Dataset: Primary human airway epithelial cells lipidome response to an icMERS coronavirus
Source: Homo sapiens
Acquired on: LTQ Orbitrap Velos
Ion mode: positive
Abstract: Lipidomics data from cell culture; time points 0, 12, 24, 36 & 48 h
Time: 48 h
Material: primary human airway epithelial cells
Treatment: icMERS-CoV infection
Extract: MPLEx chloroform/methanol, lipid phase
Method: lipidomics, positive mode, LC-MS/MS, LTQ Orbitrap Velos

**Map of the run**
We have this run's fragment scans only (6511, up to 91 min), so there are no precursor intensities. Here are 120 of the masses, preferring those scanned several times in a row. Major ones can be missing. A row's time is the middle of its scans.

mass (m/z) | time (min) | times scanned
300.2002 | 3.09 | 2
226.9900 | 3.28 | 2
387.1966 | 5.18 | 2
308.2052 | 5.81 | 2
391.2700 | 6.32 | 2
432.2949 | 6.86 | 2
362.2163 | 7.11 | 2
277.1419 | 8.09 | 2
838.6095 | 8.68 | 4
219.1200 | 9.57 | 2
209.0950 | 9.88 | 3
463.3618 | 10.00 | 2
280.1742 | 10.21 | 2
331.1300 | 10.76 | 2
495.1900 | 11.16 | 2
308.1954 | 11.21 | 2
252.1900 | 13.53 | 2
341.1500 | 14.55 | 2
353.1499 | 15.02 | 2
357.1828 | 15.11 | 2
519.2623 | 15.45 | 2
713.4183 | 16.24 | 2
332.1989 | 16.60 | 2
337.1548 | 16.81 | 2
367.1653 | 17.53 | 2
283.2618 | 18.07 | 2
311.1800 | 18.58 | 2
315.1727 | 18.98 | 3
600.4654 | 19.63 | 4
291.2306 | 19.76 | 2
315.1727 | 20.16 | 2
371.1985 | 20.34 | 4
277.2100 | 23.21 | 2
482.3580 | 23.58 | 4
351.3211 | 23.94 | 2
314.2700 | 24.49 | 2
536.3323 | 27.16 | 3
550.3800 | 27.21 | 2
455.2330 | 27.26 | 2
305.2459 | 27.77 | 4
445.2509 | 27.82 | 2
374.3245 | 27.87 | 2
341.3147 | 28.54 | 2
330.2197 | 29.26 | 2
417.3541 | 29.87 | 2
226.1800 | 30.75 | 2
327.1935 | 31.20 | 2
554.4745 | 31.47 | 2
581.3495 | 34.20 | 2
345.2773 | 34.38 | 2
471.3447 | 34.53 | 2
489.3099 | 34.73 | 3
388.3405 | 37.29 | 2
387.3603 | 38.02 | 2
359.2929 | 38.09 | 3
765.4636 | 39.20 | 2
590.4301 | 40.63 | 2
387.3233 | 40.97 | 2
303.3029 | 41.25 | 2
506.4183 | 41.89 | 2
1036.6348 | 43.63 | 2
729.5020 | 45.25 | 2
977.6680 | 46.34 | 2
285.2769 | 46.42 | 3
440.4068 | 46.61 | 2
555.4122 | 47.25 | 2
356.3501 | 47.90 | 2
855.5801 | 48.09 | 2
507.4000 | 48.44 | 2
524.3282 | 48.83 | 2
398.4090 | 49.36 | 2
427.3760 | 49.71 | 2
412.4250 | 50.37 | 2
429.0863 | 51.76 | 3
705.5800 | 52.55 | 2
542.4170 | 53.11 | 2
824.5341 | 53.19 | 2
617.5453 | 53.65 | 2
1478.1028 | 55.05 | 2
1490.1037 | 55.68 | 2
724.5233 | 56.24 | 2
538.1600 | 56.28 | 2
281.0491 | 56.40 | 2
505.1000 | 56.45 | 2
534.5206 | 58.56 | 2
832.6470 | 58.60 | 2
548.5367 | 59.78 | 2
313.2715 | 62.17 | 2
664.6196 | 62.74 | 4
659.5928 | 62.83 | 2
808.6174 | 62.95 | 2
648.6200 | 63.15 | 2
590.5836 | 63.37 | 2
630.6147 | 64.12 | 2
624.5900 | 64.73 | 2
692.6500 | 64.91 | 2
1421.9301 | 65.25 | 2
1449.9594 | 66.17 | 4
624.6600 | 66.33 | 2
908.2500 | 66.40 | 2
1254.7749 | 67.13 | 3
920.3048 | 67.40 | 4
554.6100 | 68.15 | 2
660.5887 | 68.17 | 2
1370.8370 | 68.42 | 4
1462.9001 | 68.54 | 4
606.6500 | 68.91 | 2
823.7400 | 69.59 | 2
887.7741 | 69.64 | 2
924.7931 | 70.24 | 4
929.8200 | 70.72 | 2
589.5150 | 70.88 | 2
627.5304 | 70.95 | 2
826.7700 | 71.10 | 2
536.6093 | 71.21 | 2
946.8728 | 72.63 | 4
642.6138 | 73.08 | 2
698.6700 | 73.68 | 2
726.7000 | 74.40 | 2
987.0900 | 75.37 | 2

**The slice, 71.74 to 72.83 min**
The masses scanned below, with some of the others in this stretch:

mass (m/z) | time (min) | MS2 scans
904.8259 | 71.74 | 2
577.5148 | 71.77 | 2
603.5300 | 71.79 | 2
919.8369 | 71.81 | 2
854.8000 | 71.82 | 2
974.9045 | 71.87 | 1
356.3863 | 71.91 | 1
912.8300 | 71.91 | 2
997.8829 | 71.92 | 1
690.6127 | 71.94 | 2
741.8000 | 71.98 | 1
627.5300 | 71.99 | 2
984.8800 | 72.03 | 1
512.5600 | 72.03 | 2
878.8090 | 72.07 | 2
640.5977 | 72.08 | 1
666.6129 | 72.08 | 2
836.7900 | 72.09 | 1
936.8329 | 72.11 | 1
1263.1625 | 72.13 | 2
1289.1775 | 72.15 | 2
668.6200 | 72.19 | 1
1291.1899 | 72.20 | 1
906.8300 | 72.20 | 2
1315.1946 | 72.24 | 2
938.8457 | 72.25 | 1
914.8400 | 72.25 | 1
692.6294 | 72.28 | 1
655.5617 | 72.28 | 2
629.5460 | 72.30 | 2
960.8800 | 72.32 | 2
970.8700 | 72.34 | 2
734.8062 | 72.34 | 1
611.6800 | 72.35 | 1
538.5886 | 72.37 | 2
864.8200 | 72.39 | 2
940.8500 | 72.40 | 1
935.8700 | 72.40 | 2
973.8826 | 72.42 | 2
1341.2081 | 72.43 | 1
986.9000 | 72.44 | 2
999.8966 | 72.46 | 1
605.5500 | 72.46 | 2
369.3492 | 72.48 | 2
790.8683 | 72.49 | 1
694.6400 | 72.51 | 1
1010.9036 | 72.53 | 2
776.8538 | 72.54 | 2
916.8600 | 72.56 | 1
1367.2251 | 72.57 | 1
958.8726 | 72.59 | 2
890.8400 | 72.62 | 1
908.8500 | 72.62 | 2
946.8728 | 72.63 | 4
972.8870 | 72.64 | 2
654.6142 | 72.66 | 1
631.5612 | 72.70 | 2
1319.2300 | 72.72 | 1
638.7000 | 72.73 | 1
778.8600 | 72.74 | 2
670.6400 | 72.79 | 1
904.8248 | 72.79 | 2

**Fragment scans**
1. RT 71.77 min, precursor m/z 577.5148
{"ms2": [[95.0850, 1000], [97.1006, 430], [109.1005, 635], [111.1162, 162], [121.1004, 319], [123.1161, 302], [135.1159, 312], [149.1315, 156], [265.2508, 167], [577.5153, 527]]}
The ion is C37H69O4+. Confidence 1.00. Class: Glycerolipids.
Peaks: 95.0850 C7H11+; 97.1006 C7H13+; 109.1005 C8H13+; 111.1162 C8H15+; 121.1004 C9H13+; 123.1161 C9H15+; 135.1159 C10H15+; 149.1315 C11H17+; 265.2508 C18H33O+; 577.5153 precursor

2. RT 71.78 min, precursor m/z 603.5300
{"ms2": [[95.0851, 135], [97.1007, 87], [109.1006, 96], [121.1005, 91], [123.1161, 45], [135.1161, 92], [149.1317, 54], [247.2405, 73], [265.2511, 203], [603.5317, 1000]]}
The ion is C39H71O4+. Confidence 1.00. Class: Glycerolipids.
Peaks: 95.0851 C7H11+; 97.1007 C7H13+; 109.1006 C8H13+; 121.1005 C9H13+; 123.1161 C9H15+; 135.1161 C10H15+; 149.1317 C11H17+; 247.2405 C18H31+; 265.2511 C18H33O+; 603.5317 precursor

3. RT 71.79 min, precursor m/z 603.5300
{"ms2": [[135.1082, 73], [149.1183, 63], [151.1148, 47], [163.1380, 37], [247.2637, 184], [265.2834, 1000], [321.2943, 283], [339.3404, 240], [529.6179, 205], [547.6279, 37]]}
The ion is C39H71O4+. A better scan would help confirm this. Some main peaks are unassigned, so the spectrum may be mixed.

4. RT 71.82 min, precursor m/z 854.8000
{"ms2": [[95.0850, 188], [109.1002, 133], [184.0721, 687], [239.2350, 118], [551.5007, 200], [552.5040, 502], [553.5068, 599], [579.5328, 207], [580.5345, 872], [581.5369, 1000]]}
Fragments with one fitting formula: 109.1002 C8H13+, 95.0850 C7H11+.

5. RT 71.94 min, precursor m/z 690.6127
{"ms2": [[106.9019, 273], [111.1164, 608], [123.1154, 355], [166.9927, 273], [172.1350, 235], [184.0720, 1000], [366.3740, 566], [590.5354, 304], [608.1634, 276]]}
Fragments with one fitting formula: 123.1154 C9H15+, 111.1164 C8H15+.

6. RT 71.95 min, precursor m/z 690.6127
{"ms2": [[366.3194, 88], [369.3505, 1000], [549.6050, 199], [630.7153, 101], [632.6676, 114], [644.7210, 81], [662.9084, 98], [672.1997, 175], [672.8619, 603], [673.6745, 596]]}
cholesteryl ester; CE 20:4; C47H76O2; [M+NH4]+.
Peaks: 369.3505 C27H45+

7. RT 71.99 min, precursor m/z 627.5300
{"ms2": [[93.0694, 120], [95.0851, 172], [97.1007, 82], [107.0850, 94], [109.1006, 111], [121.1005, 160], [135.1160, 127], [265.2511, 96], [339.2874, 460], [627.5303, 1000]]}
Likely formula C41H72O5 ([M+H-H2O]+, ion C41H71O4+). Confidence 0.95. Class: Glycerolipids.
Peaks: 93.0694 C7H9+; 95.0851 C7H11+; 97.1007 C7H13+; 107.0850 C8H11+; 109.1006 C8H13+; 121.1005 C9H13+; 135.1160 C10H15+; 265.2511 C18H33O+; 339.2874 C21H39O3+; 627.5303 precursor

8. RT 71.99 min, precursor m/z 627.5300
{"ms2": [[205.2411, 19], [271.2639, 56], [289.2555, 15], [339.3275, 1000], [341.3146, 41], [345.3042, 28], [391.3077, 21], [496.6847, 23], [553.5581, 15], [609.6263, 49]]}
The ion is C41H71O4+. A better scan would help confirm this.

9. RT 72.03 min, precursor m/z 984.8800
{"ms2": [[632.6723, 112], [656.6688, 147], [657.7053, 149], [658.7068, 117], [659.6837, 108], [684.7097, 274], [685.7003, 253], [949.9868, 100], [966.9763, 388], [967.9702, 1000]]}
Ion formula probably C63H116NO6+. The selected precursor is its M+2 isotope peak.

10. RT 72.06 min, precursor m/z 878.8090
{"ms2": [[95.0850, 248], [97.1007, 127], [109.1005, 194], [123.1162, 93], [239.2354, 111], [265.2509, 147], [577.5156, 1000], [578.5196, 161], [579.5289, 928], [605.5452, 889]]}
triacylglycerol; TG 52:1; C55H104O6; [M+NH4]+. Sum composition; the individual chains are not resolved.
Peaks: 95.0850 C7H11+; 97.1007 C7H13+; 109.1005 C8H13+; 123.1162 C9H15+; 239.2354 C16H31O+; 265.2509 C18H33O+; 577.5156 C37H69O4+; 579.5289 C37H71O4+; 605.5452 C39H73O4+

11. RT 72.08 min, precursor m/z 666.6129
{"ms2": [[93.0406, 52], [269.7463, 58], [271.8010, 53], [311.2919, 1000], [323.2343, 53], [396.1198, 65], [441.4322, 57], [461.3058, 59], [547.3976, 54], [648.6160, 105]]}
Probably CE 18:2, C45H76O2, as [M+NH4]+. A better scan would help confirm this. Confidence 0.83.
Peaks: 311.2919 C20H39O2+; 323.2343 C23H31O+

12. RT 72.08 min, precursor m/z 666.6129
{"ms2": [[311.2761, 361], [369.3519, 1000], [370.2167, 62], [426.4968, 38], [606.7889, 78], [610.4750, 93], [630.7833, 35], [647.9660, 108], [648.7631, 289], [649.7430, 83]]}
CE 18:2, C45H76O2, [M+NH4]+; cholesteryl ester by its class-specific fragments.

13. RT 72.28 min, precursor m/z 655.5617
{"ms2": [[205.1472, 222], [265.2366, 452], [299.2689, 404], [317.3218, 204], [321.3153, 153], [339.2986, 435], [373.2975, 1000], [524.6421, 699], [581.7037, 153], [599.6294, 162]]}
Ion formula probably C43H75O4+. A better scan would help confirm this. Some main peaks are unassigned, so the spectrum may be mixed.

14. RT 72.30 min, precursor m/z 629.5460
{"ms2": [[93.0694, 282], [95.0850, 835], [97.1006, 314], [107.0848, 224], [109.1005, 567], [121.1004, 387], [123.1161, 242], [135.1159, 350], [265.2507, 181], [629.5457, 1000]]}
Ion formula probably C41H73O4+.
Peaks: 93.0694 C7H9+; 95.0850 C7H11+; 97.1006 C7H13+; 107.0848 C8H11+; 109.1005 C8H13+; 121.1004 C9H13+; 123.1161 C9H15+; 135.1159 C10H15+; 265.2507 C18H33O+; 629.5457 precursor

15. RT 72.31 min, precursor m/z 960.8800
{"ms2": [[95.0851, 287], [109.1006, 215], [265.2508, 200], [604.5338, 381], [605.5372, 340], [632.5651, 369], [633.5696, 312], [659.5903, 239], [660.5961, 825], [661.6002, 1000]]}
Ion formula probably C61H116NO6+. The selected precursor is its M+2 isotope peak. Confidence 0.58.

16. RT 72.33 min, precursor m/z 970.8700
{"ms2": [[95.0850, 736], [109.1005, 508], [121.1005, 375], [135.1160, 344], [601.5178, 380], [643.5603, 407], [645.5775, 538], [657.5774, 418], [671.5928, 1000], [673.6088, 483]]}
triacylglycerol; TG 59:4; C62H112O6; [M+NH4]+. Sum composition; the individual chains are not resolved.
Peaks: 95.0850 C7H11+; 109.1005 C8H13+; 121.1005 C9H13+; 135.1160 C10H15+; 601.5178 C39H69O4+; 643.5603 C42H75O4+; 645.5775 C42H77O4+; 657.5774 C43H77O4+; 671.5928 C44H79O4+; 673.6088 C44H81O4+

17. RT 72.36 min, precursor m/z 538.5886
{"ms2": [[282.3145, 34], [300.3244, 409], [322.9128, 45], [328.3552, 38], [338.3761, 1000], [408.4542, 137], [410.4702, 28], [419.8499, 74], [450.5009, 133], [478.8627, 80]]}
Likely formula C36H75NO ([M+H]+, ion C36H76NO+). Confidence 0.86. Class: Organonitrogen compounds.
Peaks: 300.3244 C19H42NO+; 338.3761 C23H48N+; 408.4542 C28H58N+; 450.5009 C31H64N+ loss of C5H12O

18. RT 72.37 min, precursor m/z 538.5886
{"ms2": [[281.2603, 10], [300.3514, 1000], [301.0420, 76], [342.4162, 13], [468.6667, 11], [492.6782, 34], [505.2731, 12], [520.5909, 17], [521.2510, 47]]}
The ion is C36H76NO+. A better scan would help confirm this.

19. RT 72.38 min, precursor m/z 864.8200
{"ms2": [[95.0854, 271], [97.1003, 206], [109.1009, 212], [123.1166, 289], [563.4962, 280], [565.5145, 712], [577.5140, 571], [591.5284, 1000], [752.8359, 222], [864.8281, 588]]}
Fragments with one fitting formula: 123.1166 C9H15+, 109.1009 C8H13+, 97.1003 C7H13+, 95.0854 C7H11+.

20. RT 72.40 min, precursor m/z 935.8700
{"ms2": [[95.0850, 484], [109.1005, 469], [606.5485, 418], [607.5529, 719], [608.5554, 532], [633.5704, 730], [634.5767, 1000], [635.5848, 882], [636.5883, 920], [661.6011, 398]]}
Fragments with one fitting formula: 109.1005 C8H13+, 95.0850 C7H11+. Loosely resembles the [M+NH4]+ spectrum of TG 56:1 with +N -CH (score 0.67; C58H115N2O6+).

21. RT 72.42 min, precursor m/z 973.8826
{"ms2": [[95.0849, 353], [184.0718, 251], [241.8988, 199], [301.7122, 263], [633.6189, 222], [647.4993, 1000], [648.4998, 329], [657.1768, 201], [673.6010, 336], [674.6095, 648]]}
Ion formula probably C61H117N2O6+. This ion alone may not settle the call.

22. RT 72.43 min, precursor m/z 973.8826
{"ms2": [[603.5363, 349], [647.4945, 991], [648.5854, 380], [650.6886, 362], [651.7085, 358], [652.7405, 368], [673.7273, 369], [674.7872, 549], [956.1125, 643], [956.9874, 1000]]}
Ion formula probably C61H117N2O6+. This ion alone may not settle the call.

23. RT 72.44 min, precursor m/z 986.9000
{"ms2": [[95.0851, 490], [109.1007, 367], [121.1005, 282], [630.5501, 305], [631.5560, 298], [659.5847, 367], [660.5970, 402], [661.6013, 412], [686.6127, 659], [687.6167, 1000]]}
Ion formula probably C63H118NO6+. The selected precursor is its M+2 isotope peak.

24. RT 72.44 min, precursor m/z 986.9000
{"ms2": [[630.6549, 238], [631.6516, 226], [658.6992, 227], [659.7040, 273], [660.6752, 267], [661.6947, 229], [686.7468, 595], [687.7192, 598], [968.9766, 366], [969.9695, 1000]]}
Ion formula probably C63H118NO6+. The selected precursor is its M+2 isotope peak.

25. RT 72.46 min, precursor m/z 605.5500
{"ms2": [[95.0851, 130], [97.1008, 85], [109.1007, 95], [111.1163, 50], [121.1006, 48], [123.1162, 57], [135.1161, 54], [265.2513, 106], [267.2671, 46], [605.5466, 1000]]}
Likely formula C39H74O5 ([M+H-H2O]+, ion C39H73O4+). Confidence 0.94. Class: Glycerolipids.
Peaks: 95.0851 C7H11+; 97.1008 C7H13+; 109.1007 C8H13+; 111.1163 C8H15+; 121.1006 C9H13+; 123.1162 C9H15+; 135.1161 C10H15+; 265.2513 C18H33O+; 267.2671 C18H35O+; 605.5466 precursor

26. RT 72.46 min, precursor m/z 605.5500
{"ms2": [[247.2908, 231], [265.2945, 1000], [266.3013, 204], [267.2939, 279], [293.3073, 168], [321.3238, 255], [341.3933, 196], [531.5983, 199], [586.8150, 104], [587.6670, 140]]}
The ion is C39H73O4+. A better scan would help confirm this.

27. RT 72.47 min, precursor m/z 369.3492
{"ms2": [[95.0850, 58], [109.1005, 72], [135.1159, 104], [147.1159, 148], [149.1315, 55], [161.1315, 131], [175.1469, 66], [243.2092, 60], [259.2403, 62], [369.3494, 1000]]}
The ion is C27H45+. Confidence 1.00. Class: Steroids and steroid derivatives.
Peaks: 95.0850 C7H11+; 109.1005 C8H13+; 135.1159 C10H15+; 147.1159 C11H15+; 149.1315 C11H17+; 161.1315 C12H17+; 175.1469 C13H19+; 243.2092 C18H27+; 259.2403 C19H31+; 369.3494 precursor

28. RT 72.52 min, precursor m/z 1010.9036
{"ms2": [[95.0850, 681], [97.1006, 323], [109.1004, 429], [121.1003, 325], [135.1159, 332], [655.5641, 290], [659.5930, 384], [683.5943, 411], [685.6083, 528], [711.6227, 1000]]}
triacylglycerol; TG 62:5; C65H116O6; [M+NH4]+.
Peaks: 95.0850 C7H11+; 97.1006 C7H13+; 109.1004 C8H13+; 121.1003 C9H13+; 135.1159 C10H15+; 655.5641 C43H75O4+; 659.5930 C43H79O4+; 683.5943 C45H79O4+; 685.6083 C45H81O4+; 711.6227 C47H83O4+

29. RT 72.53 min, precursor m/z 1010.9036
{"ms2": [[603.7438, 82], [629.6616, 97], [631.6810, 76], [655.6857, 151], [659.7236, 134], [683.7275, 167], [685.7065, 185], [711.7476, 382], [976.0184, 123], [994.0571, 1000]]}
Ion formula probably C65H120NO6+. Some main peaks are unassigned, so the spectrum may be mixed.

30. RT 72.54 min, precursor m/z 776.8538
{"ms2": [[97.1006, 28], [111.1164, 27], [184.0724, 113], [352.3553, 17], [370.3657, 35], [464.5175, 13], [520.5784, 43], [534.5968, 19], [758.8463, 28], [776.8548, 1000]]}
Neutral losses: H2O to 758.8463. Fragments with one fitting formula: 111.1164 C8H15+, 97.1006 C7H13+.

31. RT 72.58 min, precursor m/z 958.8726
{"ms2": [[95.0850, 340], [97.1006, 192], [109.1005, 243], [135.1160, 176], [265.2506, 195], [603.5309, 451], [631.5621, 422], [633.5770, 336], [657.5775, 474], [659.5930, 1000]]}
triacylglycerol; TG 58:3; C61H112O6; [M+NH4]+.
Peaks: 95.0850 C7H11+; 97.1006 C7H13+; 109.1005 C8H13+; 135.1160 C10H15+; 265.2506 C18H33O+; 603.5309 C39H71O4+; 631.5621 C41H75O4+; 633.5770 C41H77O4+; 657.5775 C43H77O4+; 659.5930 C43H79O4+

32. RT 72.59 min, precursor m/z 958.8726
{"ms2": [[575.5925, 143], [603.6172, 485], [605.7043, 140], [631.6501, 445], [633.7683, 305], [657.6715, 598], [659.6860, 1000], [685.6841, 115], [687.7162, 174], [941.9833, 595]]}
Ion formula probably C61H116NO6+. A better scan would help confirm this.

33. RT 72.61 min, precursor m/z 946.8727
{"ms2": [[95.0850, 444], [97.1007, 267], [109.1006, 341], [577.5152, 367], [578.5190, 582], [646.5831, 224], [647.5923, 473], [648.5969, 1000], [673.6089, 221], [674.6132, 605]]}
triacylglycerol; TG 57:2; C60H112O6; [M+NH4]+.
Peaks: 95.0850 C7H11+; 97.1007 C7H13+; 109.1006 C8H13+; 577.5152 C37H69O4+; 646.5831 C42H78O4+•; 647.5923 C42H79O4+; 673.6089 C44H81O4+; 674.6132 C44H82O4+•

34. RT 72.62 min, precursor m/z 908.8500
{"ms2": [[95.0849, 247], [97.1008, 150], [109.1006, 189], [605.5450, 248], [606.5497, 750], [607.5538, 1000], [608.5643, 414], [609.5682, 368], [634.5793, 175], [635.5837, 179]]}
Fragments with one fitting formula: 109.1006 C8H13+, 97.1008 C7H13+, 95.0849 C7H11+.

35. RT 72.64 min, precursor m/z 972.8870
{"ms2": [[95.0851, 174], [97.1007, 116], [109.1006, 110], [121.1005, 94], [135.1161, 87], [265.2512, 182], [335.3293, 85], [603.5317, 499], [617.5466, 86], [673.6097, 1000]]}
Level 3: TG 59:3 | C62H114O6 | [M+NH4]+.
Peaks: 95.0851 C7H11+; 97.1007 C7H13+; 109.1006 C8H13+; 121.1005 C9H13+; 135.1161 C10H15+; 265.2512 C18H33O+; 335.3293 C23H43O+; 603.5317 C39H71O4+; 617.5466 C40H73O4+; 673.6097 C44H81O4+

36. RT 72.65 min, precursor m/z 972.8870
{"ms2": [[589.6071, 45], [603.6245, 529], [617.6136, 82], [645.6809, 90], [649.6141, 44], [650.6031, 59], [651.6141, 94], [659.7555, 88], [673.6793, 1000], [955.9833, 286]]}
Ion formula probably C62H118NO6+. Confidence 0.70. Class: Glycerolipids.
Peaks: 650.6031 C41H80NO4+; 673.6793 C46H89O2+

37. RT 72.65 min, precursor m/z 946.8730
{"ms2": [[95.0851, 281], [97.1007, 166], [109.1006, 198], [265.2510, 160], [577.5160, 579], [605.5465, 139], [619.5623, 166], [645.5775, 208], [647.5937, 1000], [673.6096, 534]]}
Lipid: TG 57:2 (C60H112O6, [M+NH4]+).
Peaks: 95.0851 C7H11+; 97.1007 C7H13+; 109.1006 C8H13+; 265.2510 C18H33O+; 577.5160 C37H69O4+; 605.5465 C39H73O4+; 619.5623 C40H75O4+; 645.5775 C42H77O4+; 647.5937 C42H79O4+; 673.6096 C44H81O4+

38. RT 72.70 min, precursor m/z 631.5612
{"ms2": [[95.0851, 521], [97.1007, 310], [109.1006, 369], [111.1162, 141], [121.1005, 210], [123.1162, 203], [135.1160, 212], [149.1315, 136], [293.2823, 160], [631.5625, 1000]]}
Ion formula probably C41H75O4+.
Peaks: 95.0851 C7H11+; 97.1007 C7H13+; 109.1006 C8H13+; 111.1162 C8H15+; 121.1005 C9H13+; 123.1162 C9H15+; 135.1160 C10H15+; 149.1315 C11H17+; 293.2823 C20H37O+; 631.5625 precursor

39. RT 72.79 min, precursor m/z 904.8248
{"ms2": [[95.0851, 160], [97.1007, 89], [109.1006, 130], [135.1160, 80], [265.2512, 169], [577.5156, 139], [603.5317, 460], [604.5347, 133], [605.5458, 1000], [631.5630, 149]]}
Level 3: TG 54:2 | C57H106O6 | [M+NH4]+.
Peaks: 95.0851 C7H11+; 97.1007 C7H13+; 109.1006 C8H13+; 135.1160 C10H15+; 265.2512 C18H33O+; 577.5156 C37H69O4+; 603.5317 C39H71O4+; 605.5458 C39H73O4+; 631.5630 C41H75O4+

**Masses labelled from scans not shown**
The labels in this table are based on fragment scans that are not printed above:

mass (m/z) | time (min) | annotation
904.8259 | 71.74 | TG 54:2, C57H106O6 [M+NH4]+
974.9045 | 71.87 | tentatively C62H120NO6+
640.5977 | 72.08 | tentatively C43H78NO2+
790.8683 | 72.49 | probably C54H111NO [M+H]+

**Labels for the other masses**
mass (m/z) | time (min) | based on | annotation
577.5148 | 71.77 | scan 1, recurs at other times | C37H69O4+ (perhaps background, or a peak's tail)
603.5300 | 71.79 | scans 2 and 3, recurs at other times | C39H71O4+ (perhaps background, or a peak's tail)
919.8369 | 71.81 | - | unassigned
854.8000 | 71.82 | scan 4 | unassigned
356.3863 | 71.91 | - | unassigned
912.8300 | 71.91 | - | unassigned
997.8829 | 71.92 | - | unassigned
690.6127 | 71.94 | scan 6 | CE 20:4, C47H76O2 [M+NH4]+
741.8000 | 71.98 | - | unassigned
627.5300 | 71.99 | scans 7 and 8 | probably C41H72O5 [M+H-H2O]+
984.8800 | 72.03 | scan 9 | perhaps an isotope peak of C63H116NO6+
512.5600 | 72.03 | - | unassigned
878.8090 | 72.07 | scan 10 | TG 52:1, C55H104O6 [M+NH4]+
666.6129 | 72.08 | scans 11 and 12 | likely CE 18:2, C45H76O2 [M+NH4]+
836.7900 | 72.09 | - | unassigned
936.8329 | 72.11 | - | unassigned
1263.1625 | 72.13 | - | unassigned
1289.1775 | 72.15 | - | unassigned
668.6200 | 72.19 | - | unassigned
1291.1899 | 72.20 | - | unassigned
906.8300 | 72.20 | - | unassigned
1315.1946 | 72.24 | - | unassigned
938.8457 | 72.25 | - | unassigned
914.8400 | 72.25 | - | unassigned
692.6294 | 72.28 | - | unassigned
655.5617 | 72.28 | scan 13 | tentatively C43H75O4+ (the spectrum may be mixed)
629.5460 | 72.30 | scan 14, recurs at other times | tentatively C41H73O4+ (perhaps background, or a peak's tail)
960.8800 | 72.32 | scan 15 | perhaps an isotope peak of C61H116NO6+
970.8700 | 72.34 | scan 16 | TG 59:4, C62H112O6 [M+NH4]+
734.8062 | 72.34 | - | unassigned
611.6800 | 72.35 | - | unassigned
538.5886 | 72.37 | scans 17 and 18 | probably C36H75NO [M+H]+
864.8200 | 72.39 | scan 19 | unassigned
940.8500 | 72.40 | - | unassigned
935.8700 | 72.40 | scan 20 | unassigned
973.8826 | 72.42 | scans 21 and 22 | tentatively C61H117N2O6+
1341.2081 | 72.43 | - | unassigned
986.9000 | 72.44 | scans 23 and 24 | perhaps an isotope peak of C63H118NO6+
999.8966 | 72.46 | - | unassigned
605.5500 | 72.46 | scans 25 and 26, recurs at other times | probably C39H74O5 [M+H-H2O]+ (perhaps background, or a peak's tail)
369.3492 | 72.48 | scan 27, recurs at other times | C27H45+ (perhaps background, or a peak's tail)
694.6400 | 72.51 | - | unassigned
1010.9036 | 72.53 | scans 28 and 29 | TG 62:5, C65H116O6 [M+NH4]+
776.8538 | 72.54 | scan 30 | unassigned
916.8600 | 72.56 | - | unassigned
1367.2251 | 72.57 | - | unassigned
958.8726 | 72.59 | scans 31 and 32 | TG 58:3, C61H112O6 [M+NH4]+
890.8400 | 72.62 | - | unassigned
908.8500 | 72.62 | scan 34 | unassigned
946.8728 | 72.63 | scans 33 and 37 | TG 57:2, C60H112O6 [M+NH4]+
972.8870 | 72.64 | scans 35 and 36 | TG 59:3, C62H114O6 [M+NH4]+
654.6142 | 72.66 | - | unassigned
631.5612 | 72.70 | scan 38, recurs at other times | tentatively C41H75O4+ (perhaps background, or a peak's tail)
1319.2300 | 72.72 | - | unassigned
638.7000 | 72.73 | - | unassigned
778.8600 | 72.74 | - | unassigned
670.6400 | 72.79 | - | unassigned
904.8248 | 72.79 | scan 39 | TG 54:2, C57H106O6 [M+NH4]+